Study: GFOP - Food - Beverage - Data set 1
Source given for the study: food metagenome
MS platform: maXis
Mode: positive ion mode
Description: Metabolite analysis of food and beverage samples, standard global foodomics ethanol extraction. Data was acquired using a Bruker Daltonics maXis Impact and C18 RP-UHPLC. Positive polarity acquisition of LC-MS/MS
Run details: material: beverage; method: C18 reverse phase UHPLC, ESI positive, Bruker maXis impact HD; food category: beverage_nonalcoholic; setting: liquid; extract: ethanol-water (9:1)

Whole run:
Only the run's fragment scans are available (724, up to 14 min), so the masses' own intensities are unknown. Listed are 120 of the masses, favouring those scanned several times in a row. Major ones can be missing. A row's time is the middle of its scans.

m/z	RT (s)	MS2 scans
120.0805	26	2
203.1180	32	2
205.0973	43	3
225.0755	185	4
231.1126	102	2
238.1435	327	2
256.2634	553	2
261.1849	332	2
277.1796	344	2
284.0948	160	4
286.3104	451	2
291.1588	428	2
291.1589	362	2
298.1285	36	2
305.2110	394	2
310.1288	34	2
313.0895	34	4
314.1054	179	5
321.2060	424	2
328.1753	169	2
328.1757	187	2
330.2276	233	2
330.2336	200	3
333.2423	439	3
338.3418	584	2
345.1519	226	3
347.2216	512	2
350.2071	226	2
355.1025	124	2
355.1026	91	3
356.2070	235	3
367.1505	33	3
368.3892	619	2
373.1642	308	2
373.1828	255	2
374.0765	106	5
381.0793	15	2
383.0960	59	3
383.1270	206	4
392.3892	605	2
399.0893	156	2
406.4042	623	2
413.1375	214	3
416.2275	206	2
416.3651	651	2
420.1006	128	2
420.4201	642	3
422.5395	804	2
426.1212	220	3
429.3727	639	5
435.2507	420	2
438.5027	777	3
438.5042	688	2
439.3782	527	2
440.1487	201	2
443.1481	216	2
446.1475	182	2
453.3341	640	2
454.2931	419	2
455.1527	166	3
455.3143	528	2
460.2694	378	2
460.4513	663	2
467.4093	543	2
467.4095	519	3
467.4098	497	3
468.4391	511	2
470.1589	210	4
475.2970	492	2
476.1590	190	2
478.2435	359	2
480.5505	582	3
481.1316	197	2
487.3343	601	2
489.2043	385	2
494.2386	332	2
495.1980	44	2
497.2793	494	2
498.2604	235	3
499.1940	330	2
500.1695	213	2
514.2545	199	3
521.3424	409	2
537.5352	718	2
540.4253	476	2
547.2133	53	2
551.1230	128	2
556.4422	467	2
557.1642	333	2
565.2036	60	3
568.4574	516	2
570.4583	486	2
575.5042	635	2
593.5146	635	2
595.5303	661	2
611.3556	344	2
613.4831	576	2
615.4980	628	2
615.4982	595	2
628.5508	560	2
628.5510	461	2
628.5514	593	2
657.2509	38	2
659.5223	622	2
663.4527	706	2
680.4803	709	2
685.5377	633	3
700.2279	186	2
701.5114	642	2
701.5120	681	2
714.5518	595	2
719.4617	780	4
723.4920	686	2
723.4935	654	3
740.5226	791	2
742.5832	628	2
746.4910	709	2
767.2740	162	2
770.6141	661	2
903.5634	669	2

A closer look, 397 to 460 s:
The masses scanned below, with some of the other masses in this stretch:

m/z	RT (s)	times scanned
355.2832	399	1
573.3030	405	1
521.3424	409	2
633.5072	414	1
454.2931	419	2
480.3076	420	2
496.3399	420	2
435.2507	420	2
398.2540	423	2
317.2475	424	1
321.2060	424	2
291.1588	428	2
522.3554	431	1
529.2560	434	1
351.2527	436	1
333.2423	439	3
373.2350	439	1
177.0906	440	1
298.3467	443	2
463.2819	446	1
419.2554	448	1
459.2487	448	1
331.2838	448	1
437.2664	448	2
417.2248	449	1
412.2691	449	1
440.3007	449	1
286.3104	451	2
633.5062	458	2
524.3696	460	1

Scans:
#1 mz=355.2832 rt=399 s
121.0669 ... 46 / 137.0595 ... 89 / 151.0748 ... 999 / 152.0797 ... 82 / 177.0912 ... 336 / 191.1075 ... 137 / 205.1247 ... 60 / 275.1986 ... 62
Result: Tentative composition C21H39O4+. A better scan would help confirm this. Confidence 0.71.
Peak formulas, by exact mass: m/z 275.1986 C18H27O2+; m/z 177.0912 C11H13O2+; m/z 151.0748 C9H11O2+; m/z 137.0595 C8H9O2+

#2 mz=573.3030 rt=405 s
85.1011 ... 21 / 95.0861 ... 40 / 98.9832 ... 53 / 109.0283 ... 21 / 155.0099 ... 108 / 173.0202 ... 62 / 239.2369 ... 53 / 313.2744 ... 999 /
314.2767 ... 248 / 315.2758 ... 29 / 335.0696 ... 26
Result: Tentative composition C25H50O12P+. This ion alone may not settle the call.

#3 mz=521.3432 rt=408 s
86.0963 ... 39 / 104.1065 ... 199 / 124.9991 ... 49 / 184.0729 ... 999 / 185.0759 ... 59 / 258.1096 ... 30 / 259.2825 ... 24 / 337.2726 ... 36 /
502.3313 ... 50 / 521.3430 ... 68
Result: Likely the lipid LPC 18:2 (C26H50NO7P, [M+H]+). The selected precursor is its M+1 isotope peak. Confidence 0.79.

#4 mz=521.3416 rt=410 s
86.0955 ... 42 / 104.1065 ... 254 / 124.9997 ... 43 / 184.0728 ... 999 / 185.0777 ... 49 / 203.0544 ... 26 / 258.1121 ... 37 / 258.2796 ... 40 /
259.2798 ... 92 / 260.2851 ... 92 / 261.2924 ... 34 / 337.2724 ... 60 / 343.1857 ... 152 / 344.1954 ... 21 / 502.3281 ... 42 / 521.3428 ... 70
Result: A weak lead: LPC 18:2, C26H50NO7P, [M+H]+. The selected precursor is its M+1 isotope peak. Confidence 0.55.

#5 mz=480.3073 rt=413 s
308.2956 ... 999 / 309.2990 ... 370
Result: Tentative composition C23H47NO7P+. A better scan would help confirm this.

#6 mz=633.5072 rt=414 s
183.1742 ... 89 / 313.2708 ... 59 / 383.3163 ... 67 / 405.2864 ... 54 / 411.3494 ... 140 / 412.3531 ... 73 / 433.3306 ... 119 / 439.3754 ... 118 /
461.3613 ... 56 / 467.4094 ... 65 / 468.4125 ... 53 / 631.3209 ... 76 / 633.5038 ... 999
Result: Tentative composition C37H70NaO6+. A better scan would help confirm this.

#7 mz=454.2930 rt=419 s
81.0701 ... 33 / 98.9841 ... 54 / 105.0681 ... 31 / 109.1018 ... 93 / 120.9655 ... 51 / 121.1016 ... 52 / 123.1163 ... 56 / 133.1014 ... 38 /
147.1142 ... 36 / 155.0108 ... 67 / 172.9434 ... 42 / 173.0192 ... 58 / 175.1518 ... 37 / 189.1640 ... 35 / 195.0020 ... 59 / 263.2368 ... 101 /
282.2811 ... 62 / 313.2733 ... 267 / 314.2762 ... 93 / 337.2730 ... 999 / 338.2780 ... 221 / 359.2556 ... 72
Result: A weak lead: LPE 16:0, C21H44NO7P, [M+H]+. A better scan would help confirm this. Confidence 0.58.
Peak formulas, by exact mass: m/z 313.2733 C19H37O3+; m/z 263.2368 C18H31O+; m/z 155.0108 C3H8O5P+; m/z 123.1163 C9H15+; m/z 121.1016 C9H13+; m/z 98.9841 H4O4P+

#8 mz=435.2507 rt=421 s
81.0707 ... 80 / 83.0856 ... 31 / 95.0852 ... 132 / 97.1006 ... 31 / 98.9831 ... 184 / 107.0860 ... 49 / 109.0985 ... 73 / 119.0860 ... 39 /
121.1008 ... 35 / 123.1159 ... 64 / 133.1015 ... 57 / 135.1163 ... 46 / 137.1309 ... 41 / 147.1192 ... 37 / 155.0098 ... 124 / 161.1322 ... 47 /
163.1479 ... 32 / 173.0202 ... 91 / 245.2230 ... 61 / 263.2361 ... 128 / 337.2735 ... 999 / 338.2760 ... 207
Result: A weak lead: LPA 18:2, C21H39O7P, [M+H]+. Confidence 0.58.
Peak formulas, by exact mass: m/z 337.2735 C21H37O3+; m/z 263.2361 C18H31O+; m/z 173.0202 C3H10O6P+; m/z 161.1322 C12H17+; m/z 155.0098 C3H8O5P+; m/z 135.1163 C10H15+; m/z 133.1015 C10H13+; m/z 123.1159 C9H15+; m/z 107.0860 C8H11+; m/z 98.9831 H4O4P+; m/z 95.0852 C7H11+

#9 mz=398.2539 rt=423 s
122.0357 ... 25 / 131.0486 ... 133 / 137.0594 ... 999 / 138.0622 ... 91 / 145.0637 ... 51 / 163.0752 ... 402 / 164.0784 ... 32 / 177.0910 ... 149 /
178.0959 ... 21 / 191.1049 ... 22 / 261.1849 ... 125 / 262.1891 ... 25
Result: [M+NH4]+ of C21H32O6; a weak lead is Diacetoxy-6-gingerdiol, CCCCCC(CC(CCc1ccc(O)c(OC)c1)OC(C)=O)OC(C)=O or something close to it. Confidence 0.65. Class: Fatty Acyls.
Peak formulas, by exact mass: m/z 261.1849 C17H25O2+; m/z 177.0910 C11H13O2+; m/z 163.0752 C10H11O2+; m/z 145.0637 C10H9O+; m/z 137.0594 C8H9O2+; m/z 131.0486 C9H7O+

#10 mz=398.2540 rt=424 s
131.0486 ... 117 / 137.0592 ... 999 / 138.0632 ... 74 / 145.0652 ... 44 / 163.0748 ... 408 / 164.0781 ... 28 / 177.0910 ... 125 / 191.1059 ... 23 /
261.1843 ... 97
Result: [M+NH4]+ of C21H32O6; a weak lead is Diacetoxy-6-gingerdiol, CCCCCC(CC(CCc1ccc(O)c(OC)c1)OC(C)=O)OC(C)=O or something close to it. Confidence 0.65.
Peak formulas, by exact mass: m/z 261.1843 C17H25O2+; m/z 177.0910 C11H13O2+; m/z 163.0748 C10H11O2+; m/z 145.0652 C10H9O+; m/z 137.0592 C8H9O2+; m/z 131.0486 C9H7O+

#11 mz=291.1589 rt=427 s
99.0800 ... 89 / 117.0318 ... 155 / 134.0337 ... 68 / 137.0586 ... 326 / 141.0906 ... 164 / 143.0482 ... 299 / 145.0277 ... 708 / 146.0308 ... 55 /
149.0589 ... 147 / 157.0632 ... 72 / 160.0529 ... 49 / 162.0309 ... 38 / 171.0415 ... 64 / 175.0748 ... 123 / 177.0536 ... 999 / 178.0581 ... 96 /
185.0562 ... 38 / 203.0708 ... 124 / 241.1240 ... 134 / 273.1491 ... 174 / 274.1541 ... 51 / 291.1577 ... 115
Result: Likely 1-Dehydro-[6]-gingerdione, CCCCCC(O)=CC(=O)C=Cc1ccc(O)c(OC)c1 (C17H22O4, [M+H]+). Confidence 0.74.
Ranked candidates for C17H22O4 [M+H]+: 1-Dehydro-[6]-gingerdione, CCCCCC(O)=CC(=O)C=Cc1ccc(O)c(OC)c1 0.74; not listed 0.26
Peak formulas, by exact mass: m/z 291.1577 precursor; m/z 177.0536 C10H9O3+ feruloyl acylium; m/z 175.0748 C11H11O2+; m/z 149.0589 C9H9O2+ (*C=Cc1ccc(O)c(OC)c1); m/z 145.0277 C9H5O2+; m/z 143.0482 C10H7O+; m/z 141.0906 C8H13O2+ (*C(=O)C=C(O)CCCCC); m/z 137.0586 C8H9O2+; m/z 99.0800 C6H11O+

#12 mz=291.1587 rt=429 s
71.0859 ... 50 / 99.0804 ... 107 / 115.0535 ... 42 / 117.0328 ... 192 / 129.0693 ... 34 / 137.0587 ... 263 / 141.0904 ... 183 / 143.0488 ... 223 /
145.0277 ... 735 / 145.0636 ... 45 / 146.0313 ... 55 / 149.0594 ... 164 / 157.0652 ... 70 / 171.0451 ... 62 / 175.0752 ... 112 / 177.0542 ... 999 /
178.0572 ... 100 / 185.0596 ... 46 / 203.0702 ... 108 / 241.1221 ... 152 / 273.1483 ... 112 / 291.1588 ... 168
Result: Likely 1-Dehydro-[6]-gingerdione, CCCCCC(O)=CC(=O)C=Cc1ccc(O)c(OC)c1 (C17H22O4, [M+H]+). Confidence 0.74.
Ranked candidates for C17H22O4 [M+H]+: 1-Dehydro-[6]-gingerdione, CCCCCC(O)=CC(=O)C=Cc1ccc(O)c(OC)c1 0.74; not listed 0.26
Peak formulas, by exact mass: m/z 291.1588 precursor; m/z 273.1483 C17H21O3+; m/z 241.1221 C16H17O2+; m/z 203.0702 C12H11O3+; m/z 177.0542 C10H9O3+ feruloyl acylium; m/z 175.0752 C11H11O2+; m/z 157.0652 C11H9O+; m/z 149.0594 C9H9O2+ (*C=Cc1ccc(O)c(OC)c1); m/z 145.0636 C10H9O+; m/z 145.0277 C9H5O2+; m/z 143.0488 C10H7O+; m/z 141.0904 C8H13O2+ (*C(=O)C=C(O)CCCCC); m/z 137.0587 C8H9O2+; m/z 117.0328 C8H5O+; m/z 115.0535 C9H7+; m/z 99.0804 C6H11O+; m/z 71.0859 C5H11+ (*CCCCC)

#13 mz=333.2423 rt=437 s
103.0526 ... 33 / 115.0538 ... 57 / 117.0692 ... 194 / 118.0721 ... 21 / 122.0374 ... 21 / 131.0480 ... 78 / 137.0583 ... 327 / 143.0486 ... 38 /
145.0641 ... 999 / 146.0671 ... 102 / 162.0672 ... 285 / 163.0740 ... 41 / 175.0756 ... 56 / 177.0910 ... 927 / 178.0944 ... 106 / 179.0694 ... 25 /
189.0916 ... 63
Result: Likely 10-Gingerol, CCCCCCCCCC(O)CC(=O)CCc1ccc(O)c(OC)c1 or a close isomer (C21H34O4, [M+H-H2O]+). Confidence 0.74. Class: Phenols.
Peak formulas, by exact mass: m/z 177.0910 C11H13O2+; m/z 175.0756 C11H11O2+; m/z 163.0740 C10H11O2+; m/z 162.0672 C10H10O2+•; m/z 145.0641 C10H9O+; m/z 137.0583 C8H9O2+; m/z 131.0480 C9H7O+; m/z 117.0692 C9H9+; m/z 115.0538 C9H7+

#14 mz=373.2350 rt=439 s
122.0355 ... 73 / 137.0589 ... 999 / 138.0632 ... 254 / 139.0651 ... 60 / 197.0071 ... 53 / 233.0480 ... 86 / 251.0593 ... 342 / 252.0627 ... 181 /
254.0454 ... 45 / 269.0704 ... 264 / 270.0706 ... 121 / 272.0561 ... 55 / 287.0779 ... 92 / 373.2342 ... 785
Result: Likely 10-Gingerol, CCCCCCCCCC(O)CC(=O)CCc1ccc(O)c(OC)c1 or a close isomer (C21H34O4, [M+Na]+).

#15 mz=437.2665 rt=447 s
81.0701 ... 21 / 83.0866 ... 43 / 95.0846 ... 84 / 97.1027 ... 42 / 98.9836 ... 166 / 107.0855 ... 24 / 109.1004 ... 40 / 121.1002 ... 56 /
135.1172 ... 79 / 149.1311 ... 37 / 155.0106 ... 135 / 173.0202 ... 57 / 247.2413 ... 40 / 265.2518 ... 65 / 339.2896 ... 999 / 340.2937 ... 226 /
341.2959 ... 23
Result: Tentative: LPA 18:1 (C21H41O7P, [M+H]+). The chain is known only by its carbons and double bonds.
Peak formulas, by exact mass: m/z 339.2896 C21H39O3+; m/z 265.2518 C18H33O+; m/z 247.2413 C18H31+; m/z 173.0202 C3H10O6P+; m/z 155.0106 C3H8O5P+; m/z 149.1311 C11H17+; m/z 135.1172 C10H15+; m/z 121.1002 C9H13+; m/z 109.1004 C8H13+; m/z 107.0855 C8H11+; m/z 98.9836 H4O4P+; m/z 95.0846 C7H11+; m/z 81.0701 C6H9+

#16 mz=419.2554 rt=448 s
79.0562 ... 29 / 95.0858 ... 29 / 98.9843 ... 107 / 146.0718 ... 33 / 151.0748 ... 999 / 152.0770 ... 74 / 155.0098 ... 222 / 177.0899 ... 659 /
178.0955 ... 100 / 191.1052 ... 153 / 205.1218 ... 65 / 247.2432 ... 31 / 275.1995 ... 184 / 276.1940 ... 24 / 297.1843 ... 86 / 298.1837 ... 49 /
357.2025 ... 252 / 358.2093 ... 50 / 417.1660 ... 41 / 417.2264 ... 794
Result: Tentative composition C21H40O6P+. A better scan would help confirm this. Confidence 0.76.
Peak formulas, by exact mass: m/z 297.1843 C20H25O2+; m/z 275.1995 C18H27O2+; m/z 205.1218 C13H17O2+; m/z 191.1052 C12H15O2+; m/z 177.0899 C11H13O2+; m/z 155.0098 C3H8O5P+; m/z 151.0748 C9H11O2+; m/z 98.9843 H4O4P+

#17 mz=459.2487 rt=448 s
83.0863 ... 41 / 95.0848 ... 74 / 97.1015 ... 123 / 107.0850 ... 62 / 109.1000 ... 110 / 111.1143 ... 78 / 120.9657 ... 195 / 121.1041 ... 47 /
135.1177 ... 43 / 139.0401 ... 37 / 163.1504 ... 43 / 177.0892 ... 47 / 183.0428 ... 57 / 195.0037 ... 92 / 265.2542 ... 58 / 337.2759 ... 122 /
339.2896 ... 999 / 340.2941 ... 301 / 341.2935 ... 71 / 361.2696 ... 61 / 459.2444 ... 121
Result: Appears at about the same time as scan 15, and together they fit one molecule, C21H41O7P, as [M+H]+ there and [M+Na]+ here. That would make the ion C21H41NaO7P+.

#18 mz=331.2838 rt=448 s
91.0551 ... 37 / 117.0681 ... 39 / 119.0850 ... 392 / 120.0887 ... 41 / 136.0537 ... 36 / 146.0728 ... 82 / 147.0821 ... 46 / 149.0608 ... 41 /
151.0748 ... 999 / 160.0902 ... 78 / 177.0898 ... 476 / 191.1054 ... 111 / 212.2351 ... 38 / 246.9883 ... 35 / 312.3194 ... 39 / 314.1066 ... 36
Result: Small ions: 119.0850 C9H11+. Formula candidates: C19H39O4+ 0.79. Top candidate: [M+H]+ of C19H38O4.

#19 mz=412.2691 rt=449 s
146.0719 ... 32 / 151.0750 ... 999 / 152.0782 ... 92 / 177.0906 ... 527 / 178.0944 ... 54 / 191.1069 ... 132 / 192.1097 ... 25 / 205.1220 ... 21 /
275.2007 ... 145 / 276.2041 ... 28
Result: Likely CCCCCC(CC(CCc1ccc(OC)c(OC)c1)OC(C)=O)OC(C)=O or a close isomer (C22H34O6, [M+NH4]+). Confidence 0.76. Class: Fatty Acyls.
Peak formulas, by exact mass: m/z 275.2007 C18H27O2+; m/z 191.1069 C12H15O2+; m/z 177.0906 C11H13O2+; m/z 151.0750 C9H11O2+

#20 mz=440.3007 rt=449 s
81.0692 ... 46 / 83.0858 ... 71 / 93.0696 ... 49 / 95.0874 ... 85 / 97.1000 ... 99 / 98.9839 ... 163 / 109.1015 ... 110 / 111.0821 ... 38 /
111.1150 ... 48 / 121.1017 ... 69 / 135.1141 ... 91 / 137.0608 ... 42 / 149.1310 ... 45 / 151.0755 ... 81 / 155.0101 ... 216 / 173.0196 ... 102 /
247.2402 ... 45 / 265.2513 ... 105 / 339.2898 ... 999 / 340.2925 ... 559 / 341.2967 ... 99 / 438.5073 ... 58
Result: Tentative composition C24H42NO6+. Confidence 0.60.
Peak formulas, by exact mass: m/z 339.2898 C21H39O3+; m/z 265.2513 C18H33O+; m/z 247.2402 C18H31+; m/z 151.0755 C9H11O2+; m/z 149.1310 C11H17+; m/z 121.1017 C9H13+; m/z 109.1015 C8H13+; m/z 97.1000 C7H13+; m/z 93.0696 C7H9+; m/z 83.0858 C6H11+; m/z 81.0692 C6H9+

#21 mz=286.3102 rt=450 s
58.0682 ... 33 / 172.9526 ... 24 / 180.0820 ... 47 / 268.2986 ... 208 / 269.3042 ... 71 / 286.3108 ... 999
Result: A weak lead: SPB 18:0;O, C18H39NO, [M+H]+. Confidence 0.53.
Peak formulas, by exact mass: m/z 286.3108 precursor; m/z 268.2986 C18H38N+

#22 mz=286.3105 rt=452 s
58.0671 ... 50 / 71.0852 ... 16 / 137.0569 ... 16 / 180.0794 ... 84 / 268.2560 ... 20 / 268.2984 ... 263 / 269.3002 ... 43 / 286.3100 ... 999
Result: C18H40NO+; most likely C18H39NO as [M+H]+. No structure assigned. Confidence 0.82.
Peak formulas, by exact mass: m/z 286.3100 precursor; m/z 268.2984 C18H38N+; m/z 71.0852 C5H11+

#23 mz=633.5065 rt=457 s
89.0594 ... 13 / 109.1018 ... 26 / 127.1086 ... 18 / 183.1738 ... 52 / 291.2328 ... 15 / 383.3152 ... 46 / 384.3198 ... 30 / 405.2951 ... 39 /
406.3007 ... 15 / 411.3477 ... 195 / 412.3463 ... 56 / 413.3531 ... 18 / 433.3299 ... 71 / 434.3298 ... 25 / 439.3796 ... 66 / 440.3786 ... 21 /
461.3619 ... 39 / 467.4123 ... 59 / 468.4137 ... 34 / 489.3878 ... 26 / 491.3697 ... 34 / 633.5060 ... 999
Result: Tentative composition C37H70NaO6+.
Peak formulas, by exact mass: m/z 633.5060 precursor; m/z 491.3697 C28H52NaO5+; m/z 489.3878 C29H54NaO4+; m/z 411.3477 C25H47O4+; m/z 405.2951 C23H42NaO4+; m/z 383.3152 C23H43O4+; m/z 183.1738 C12H23O+; m/z 109.1018 C8H13+

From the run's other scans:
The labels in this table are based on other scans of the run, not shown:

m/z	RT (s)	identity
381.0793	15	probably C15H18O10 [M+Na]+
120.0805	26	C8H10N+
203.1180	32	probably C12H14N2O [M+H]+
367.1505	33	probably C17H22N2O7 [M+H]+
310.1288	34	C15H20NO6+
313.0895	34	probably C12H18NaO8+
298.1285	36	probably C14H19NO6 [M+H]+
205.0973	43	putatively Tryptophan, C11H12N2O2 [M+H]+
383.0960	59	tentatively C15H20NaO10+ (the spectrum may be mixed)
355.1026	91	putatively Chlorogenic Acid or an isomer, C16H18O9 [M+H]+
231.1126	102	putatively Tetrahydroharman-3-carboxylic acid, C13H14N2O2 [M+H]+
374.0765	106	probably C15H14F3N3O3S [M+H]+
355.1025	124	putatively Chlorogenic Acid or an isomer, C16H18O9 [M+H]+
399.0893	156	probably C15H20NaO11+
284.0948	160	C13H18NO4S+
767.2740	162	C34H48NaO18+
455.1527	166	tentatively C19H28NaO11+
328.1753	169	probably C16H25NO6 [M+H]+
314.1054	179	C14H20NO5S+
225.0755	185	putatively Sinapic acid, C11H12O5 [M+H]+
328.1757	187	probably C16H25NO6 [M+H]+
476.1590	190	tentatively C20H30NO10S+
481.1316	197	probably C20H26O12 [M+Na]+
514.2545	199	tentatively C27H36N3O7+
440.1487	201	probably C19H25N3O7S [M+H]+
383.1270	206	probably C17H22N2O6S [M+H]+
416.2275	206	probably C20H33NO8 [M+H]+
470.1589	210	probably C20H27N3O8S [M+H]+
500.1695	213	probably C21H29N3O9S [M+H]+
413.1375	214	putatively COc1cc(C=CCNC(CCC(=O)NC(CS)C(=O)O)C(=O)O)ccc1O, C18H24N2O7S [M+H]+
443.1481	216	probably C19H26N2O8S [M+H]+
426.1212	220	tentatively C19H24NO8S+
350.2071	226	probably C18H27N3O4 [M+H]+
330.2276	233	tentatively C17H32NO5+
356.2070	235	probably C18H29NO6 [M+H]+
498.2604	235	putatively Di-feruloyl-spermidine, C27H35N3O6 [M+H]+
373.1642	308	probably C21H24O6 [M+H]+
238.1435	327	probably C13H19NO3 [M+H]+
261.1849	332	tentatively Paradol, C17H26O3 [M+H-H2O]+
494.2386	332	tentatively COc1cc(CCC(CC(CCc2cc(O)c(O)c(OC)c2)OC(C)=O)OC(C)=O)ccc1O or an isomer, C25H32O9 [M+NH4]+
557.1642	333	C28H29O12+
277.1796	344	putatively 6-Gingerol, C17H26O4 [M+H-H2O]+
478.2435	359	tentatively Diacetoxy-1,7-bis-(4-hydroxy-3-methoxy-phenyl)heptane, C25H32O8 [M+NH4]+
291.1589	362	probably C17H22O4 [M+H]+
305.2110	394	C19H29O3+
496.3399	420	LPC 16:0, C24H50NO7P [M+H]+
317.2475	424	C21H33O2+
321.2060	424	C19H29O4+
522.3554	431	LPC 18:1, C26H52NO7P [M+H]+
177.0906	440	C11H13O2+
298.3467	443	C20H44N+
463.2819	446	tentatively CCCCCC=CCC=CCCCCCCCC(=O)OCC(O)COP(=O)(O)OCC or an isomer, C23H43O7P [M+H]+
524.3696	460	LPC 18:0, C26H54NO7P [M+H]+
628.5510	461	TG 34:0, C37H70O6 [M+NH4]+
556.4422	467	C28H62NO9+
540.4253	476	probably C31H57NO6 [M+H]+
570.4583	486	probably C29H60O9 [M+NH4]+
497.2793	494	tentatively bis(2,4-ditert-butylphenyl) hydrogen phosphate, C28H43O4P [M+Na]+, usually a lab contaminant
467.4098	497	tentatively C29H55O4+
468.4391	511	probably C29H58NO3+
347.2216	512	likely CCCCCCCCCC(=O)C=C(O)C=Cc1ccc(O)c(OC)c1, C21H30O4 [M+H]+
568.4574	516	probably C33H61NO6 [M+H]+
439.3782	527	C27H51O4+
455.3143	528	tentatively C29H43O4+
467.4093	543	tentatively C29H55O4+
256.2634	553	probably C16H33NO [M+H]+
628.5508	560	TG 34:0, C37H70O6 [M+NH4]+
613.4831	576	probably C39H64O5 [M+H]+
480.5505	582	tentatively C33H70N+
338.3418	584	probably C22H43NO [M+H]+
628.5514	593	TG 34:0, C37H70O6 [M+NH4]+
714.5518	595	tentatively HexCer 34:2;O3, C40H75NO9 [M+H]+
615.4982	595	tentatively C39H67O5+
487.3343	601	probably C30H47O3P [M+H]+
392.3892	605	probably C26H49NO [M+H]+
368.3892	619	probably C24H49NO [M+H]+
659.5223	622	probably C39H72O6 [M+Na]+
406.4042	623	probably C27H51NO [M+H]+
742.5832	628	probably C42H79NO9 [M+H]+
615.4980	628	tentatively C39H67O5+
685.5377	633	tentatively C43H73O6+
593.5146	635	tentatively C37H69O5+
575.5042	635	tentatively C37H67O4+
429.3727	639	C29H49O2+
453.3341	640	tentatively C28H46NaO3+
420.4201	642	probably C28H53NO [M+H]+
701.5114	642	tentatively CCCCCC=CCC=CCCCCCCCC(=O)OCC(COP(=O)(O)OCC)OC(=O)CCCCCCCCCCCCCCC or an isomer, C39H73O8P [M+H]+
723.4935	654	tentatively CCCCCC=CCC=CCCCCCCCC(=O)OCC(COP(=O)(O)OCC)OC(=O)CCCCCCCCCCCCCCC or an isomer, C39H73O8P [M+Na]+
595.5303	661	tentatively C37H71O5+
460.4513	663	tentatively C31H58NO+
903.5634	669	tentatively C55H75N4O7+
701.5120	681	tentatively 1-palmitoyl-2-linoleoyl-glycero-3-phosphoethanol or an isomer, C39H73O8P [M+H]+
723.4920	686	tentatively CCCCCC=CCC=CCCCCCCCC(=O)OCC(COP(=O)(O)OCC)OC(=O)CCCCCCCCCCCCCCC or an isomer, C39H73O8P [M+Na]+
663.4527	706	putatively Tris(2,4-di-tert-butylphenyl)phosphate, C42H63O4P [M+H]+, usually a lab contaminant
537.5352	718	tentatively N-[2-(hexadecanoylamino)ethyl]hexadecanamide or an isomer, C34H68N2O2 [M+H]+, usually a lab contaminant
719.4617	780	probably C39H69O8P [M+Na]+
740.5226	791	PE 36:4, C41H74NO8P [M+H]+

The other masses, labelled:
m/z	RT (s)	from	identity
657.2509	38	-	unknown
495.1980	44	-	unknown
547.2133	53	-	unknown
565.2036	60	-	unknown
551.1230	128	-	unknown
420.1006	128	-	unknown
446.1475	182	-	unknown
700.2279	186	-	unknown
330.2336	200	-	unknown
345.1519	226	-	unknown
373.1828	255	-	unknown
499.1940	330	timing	probably [M+Na]+ of the molecule that gives 494.2386 (C25H32O9)
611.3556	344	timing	probably [2M+Na]+ of the molecule that gives 277.1796 (putatively 6-Gingerol)
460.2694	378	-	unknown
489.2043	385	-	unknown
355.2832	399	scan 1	tentatively C21H39O4+
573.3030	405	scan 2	tentatively C25H50O12P+
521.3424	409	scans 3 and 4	perhaps an isotope peak of C26H51NO7P+
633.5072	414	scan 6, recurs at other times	tentatively C37H70NaO6+ (perhaps background, or a peak's tail)
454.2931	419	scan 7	tentatively LPE 16:0, C21H44NO7P [M+H]+
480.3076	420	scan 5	tentatively C23H47NO7P+
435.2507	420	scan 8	tentatively LPA 18:2, C21H39O7P [M+H]+
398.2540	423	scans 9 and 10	tentatively Diacetoxy-6-gingerdiol or an isomer, C21H32O6 [M+NH4]+
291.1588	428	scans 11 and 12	likely 1-Dehydro-[6]-gingerdione, C17H22O4 [M+H]+
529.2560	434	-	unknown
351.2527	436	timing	probably [M+H]+ of the molecule that gives 373.2350 (likely 10-Gingerol or an isomer)
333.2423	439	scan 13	likely 10-Gingerol or an isomer, C21H34O4 [M+H-H2O]+
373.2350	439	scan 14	likely 10-Gingerol or an isomer, C21H34O4 [M+Na]+
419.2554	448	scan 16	tentatively C21H40O6P+
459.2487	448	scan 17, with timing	probably [M+Na]+ of the molecule that gives 437.2664 (tentatively LPA 18:1 or an isomer)
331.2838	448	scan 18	unknown
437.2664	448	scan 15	tentatively LPA 18:1 or an isomer, C21H41O7P [M+H]+
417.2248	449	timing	probably [M+Na]+ of the molecule that gives 412.2691 (likely CCCCCC(CC(CCc1ccc(OC)c(OC)c1)OC(C)=O)OC(C)=O or an isomer)
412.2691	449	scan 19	likely CCCCCC(CC(CCc1ccc(OC)c(OC)c1)OC(C)=O)OC(C)=O or an isomer, C22H34O6 [M+NH4]+
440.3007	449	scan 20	tentatively C24H42NO6+
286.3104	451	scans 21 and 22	tentatively SPB 18:0;O, C18H39NO [M+H]+
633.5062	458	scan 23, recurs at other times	tentatively C37H70NaO6+ (perhaps background, or a peak's tail)
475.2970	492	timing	probably [M+H]+ of the molecule that gives 497.2793 (C28H43O4P), usually a lab contaminant
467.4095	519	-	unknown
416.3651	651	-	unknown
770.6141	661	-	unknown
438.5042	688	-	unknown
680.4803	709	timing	probably [M+NH4]+ of the molecule that gives 663.4527 (putatively Tris(2,4-di-tert-butylphenyl)phosphate), usually a lab contaminant
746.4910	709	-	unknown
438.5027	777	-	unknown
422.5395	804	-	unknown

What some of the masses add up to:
- At 332 s, 2 masses probably come from one molecule, tentatively COc1cc(CCC(CC(CCc2cc(O)c(O)c(OC)c2)OC(C)=O)OC(C)=O)ccc1O or an isomer (C25H32O9): 494.2386 [M+NH4]+ and 499.1940 [M+Na]+.
- At 344 s, 2 masses probably come from one molecule, putatively 6-Gingerol (C17H26O4): 277.1796 [M+H-H2O]+ and 611.3556 [2M+Na]+.
- At 439 s, 2 masses probably come from one molecule, likely 10-Gingerol or an isomer (C21H34O4): 373.2350 [M+Na]+ and 351.2527 [M+H]+.
- At 448 s, 2 masses probably come from one molecule, tentatively LPA 18:1 or an isomer (C21H41O7P): 437.2664 [M+H]+ and 459.2487 [M+Na]+.
- At 449 s, 2 masses probably come from one molecule, likely CCCCCC(CC(CCc1ccc(OC)c(OC)c1)OC(C)=O)OC(C)=O or an isomer (C22H34O6): 412.2691 [M+NH4]+ and 417.2248 [M+Na]+.
- At 494 s, 2 masses probably come from one molecule, tentatively bis(2,4-ditert-butylphenyl) hydrogen phosphate (C28H43O4P), usually a lab contaminant: 497.2793 [M+Na]+ and 475.2970 [M+H]+.
- At 706 s, 2 masses probably come from one molecule, putatively Tris(2,4-di-tert-butylphenyl)phosphate (C42H63O4P), usually a lab contaminant: 663.4527 [M+H]+ and 680.4803 [M+NH4]+.